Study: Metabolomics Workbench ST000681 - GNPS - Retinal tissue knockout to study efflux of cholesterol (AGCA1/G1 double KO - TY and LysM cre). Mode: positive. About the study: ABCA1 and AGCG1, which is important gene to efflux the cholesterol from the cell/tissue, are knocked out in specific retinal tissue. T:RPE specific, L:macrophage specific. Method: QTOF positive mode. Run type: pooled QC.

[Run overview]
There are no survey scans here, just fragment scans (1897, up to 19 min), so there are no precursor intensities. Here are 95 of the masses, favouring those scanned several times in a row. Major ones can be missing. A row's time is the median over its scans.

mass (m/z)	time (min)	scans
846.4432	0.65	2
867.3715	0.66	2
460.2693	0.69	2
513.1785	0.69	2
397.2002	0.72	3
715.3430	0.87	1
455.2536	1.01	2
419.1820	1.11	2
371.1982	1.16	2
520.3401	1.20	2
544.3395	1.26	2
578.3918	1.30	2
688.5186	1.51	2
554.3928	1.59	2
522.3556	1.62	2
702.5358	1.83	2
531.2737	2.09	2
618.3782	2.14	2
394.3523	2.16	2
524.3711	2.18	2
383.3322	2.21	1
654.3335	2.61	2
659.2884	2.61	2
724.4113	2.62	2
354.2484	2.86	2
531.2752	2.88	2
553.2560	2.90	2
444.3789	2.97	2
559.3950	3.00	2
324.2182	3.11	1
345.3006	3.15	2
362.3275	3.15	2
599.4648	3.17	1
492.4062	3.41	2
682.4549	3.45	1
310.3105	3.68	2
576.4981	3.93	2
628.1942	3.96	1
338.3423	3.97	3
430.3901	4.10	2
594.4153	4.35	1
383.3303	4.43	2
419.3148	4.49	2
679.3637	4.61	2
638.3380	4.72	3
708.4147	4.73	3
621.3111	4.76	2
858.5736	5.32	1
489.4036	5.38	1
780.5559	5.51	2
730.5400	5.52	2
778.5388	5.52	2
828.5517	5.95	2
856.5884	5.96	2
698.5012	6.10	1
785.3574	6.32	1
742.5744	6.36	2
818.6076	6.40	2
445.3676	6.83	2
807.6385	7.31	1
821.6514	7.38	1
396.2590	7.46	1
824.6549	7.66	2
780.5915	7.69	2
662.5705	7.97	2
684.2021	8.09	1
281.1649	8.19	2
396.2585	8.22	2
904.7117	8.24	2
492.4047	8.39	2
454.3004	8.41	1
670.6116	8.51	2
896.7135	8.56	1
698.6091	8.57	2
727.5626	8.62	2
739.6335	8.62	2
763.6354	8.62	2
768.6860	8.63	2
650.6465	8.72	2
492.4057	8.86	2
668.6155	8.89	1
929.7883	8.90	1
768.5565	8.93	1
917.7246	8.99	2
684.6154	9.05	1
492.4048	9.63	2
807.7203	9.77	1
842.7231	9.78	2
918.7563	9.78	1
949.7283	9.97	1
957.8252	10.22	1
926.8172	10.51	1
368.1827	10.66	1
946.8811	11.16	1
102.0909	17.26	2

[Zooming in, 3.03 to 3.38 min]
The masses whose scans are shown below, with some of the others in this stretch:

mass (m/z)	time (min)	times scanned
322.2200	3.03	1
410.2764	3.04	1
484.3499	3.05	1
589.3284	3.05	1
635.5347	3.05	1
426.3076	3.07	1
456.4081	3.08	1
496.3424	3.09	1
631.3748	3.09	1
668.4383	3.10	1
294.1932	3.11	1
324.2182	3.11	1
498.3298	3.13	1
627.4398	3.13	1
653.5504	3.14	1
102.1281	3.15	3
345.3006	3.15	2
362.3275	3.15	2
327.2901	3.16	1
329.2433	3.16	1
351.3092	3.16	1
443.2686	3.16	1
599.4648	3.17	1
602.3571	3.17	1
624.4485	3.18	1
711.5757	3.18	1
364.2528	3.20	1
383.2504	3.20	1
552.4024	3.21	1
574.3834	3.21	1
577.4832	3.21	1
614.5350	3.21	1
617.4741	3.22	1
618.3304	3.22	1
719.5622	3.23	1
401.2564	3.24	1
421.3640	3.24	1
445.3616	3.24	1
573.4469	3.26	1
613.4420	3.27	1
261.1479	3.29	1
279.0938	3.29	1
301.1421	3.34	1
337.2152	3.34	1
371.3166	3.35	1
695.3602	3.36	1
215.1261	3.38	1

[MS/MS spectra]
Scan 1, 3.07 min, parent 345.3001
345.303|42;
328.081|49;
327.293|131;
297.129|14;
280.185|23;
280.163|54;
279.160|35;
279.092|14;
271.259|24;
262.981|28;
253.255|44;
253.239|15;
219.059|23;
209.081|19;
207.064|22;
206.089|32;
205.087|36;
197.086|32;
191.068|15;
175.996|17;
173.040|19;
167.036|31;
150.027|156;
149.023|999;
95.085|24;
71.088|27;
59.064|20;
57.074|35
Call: Tentative composition C20H41O4+.

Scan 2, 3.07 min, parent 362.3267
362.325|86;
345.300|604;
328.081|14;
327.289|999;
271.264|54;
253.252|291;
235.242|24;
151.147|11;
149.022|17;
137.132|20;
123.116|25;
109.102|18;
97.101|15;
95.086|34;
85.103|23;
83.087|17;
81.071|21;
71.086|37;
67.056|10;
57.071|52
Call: The ion is C20H44NO4+. Class: Glycerolipids.

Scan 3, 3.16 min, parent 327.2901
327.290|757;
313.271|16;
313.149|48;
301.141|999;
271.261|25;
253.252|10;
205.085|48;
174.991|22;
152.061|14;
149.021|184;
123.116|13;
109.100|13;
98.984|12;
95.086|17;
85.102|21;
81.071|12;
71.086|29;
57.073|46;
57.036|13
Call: The ion is C20H39O3+. This scan alone may not settle the call. Some main peaks are unassigned, so the spectrum may be mixed.

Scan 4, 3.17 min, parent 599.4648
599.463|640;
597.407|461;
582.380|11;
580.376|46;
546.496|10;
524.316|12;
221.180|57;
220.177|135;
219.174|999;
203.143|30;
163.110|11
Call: Tentative composition C36H64NaO5+. Another ion of the same compound would help confirm this.

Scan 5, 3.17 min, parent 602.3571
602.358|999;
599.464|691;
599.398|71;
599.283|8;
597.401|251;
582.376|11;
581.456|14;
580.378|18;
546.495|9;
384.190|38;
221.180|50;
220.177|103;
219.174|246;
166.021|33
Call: The ion is C34H49N3NaO5+. This scan alone may not settle the call.

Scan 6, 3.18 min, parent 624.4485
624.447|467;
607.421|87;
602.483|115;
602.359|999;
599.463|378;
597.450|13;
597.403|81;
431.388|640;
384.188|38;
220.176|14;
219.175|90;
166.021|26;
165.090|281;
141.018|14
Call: Tentative composition C35H62NO8+. This scan alone may not settle the call. Some main peaks are unassigned, so the spectrum may be mixed.

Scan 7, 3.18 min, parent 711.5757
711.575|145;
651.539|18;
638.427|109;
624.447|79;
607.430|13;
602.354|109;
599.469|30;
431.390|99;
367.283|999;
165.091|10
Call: Probably MG 17:0, C20H40O4, as [2M+Na]+. Another ion of the same compound would help confirm this.

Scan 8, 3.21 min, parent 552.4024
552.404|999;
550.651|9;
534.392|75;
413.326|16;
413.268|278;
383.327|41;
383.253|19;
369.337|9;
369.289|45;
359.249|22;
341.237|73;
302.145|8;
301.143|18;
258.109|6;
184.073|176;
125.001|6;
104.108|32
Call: Level 3: LPC 20:0 | C28H58NO7P | [M+H]+.

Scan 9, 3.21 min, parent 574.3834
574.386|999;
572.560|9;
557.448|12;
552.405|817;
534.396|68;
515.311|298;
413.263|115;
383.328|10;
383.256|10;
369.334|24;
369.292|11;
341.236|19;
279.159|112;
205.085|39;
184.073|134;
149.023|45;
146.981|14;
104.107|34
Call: Appears at about the same time as scan 8, and together they fit one molecule, C28H58NO7P, as [M+H]+ there and [M+Na]+ here. So this ion is probably C28H58NNaO7P+.

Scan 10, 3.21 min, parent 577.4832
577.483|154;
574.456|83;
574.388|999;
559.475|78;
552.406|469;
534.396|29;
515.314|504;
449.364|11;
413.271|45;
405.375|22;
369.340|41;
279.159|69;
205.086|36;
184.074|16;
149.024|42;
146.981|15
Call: Tentative composition C36H65O5+. This scan alone may not settle the call. Some main peaks are unassigned, so the spectrum may be mixed.

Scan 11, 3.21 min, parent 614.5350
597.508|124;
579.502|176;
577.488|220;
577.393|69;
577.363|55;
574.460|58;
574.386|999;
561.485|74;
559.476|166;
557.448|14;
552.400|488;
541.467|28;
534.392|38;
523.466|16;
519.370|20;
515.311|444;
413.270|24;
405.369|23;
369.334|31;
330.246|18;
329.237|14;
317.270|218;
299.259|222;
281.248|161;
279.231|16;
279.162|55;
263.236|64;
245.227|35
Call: Tentative composition C36H72NO6+. This scan alone may not settle the call. Some main peaks are unassigned, so the spectrum may be mixed.

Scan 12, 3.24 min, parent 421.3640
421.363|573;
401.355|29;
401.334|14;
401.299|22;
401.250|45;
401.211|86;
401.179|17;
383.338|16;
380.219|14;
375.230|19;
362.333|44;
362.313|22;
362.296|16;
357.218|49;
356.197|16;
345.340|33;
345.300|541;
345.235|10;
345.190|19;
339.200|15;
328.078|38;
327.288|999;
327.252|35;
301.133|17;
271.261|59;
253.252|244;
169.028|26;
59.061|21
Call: Tentative formulas, best first: C22H49N2O5+ 0.24.

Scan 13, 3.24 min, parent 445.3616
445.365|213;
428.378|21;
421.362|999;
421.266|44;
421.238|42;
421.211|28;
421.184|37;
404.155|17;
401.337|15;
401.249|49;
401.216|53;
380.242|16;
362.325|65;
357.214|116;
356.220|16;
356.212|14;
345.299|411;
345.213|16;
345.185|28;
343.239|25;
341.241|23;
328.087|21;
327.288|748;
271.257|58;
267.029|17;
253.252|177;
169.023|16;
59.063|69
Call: Tentative formulas, best first: C24H49N2O5+ 0.20.

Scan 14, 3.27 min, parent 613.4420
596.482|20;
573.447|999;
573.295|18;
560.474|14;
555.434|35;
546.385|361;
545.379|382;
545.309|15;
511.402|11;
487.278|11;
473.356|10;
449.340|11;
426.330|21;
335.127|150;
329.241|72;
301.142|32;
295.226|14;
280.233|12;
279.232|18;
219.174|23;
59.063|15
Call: Tentative formulas, best first: C33H61N2O8+ 0.24. Neutral losses: C5H8 to 545.379.

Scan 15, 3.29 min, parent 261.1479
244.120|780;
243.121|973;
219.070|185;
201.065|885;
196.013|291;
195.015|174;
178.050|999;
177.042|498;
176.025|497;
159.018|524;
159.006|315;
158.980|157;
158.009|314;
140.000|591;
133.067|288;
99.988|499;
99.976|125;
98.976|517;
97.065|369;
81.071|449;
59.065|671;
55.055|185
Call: Tentative composition C16H21O3+. This scan alone may not settle the call.

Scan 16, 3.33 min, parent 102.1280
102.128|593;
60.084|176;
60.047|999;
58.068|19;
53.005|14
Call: Tentative composition C6H16N+. Some main peaks are unassigned, so the spectrum may be mixed.

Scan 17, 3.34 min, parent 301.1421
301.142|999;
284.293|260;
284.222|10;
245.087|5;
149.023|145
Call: Tentative composition C16H22NaO4+.

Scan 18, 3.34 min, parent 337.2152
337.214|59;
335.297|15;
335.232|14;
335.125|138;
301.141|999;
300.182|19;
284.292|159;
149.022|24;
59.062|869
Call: Reads as metal adduct ion.

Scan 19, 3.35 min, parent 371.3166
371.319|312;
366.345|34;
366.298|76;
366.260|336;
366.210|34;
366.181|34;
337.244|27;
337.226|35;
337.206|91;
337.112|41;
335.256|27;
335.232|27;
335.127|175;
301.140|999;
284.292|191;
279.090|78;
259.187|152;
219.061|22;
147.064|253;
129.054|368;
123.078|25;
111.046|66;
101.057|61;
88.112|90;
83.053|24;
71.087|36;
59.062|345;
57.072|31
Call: Tentative composition C22H43O4+. This scan alone may not settle the call. Some main peaks are unassigned, so the spectrum may be mixed.

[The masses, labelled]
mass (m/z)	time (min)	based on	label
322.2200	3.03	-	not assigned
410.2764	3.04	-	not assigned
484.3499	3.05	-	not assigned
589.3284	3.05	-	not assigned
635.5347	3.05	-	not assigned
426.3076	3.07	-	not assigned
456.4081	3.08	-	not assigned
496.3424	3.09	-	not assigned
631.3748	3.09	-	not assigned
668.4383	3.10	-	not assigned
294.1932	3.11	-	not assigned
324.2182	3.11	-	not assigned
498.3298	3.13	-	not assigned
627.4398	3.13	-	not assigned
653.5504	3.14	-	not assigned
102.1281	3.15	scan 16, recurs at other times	tentatively C6H16N+ (the spectrum may be mixed) (perhaps background, or a peak's tail)
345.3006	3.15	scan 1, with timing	probably [M+H]+ of the molecule that gives 711.5757 (likely MG 17:0)
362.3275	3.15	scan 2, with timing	probably [M+NH4]+ of the molecule that gives 711.5757 (likely MG 17:0)
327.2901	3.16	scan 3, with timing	probably [M+H-H2O]+ of the molecule that gives 711.5757 (likely MG 17:0)
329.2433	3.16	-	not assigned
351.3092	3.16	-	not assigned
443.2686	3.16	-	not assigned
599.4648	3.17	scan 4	tentatively C36H64NaO5+
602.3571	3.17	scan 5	probably C34H49N3NaO5+
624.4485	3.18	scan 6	tentatively C35H62NO8+ (the spectrum may be mixed)
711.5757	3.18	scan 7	likely MG 17:0, C20H40O4 [2M+Na]+
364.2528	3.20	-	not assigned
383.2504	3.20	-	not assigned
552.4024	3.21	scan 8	LPC 20:0, C28H58NO7P [M+H]+
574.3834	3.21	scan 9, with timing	probably [M+Na]+ of the molecule that gives 552.4024 (LPC 20:0)
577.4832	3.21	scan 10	tentatively C36H65O5+ (the spectrum may be mixed)
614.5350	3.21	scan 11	tentatively C36H72NO6+ (the spectrum may be mixed)
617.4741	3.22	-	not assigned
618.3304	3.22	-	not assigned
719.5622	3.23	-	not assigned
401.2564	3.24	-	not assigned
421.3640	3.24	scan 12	not assigned
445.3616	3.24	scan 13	not assigned
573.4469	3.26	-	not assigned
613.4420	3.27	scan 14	not assigned
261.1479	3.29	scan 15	tentatively C16H21O3+
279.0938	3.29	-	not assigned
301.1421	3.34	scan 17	tentatively C16H22NaO4+
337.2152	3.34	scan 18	probably a metal adduct ion
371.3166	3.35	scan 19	tentatively C22H43O4+ (the spectrum may be mixed)
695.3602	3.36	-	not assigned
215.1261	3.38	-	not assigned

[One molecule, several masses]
- At 3.18 min, 4 masses probably come from one molecule, likely MG 17:0 (C20H40O4): 711.5757 [2M+Na]+, 345.3006 [M+H]+, 362.3275 [M+NH4]+ and 327.2901 [M+H-H2O]+.
- At 3.21 min, 2 masses probably come from one molecule, LPC 20:0 (C28H58NO7P): 552.4024 [M+H]+ and 574.3834 [M+Na]+.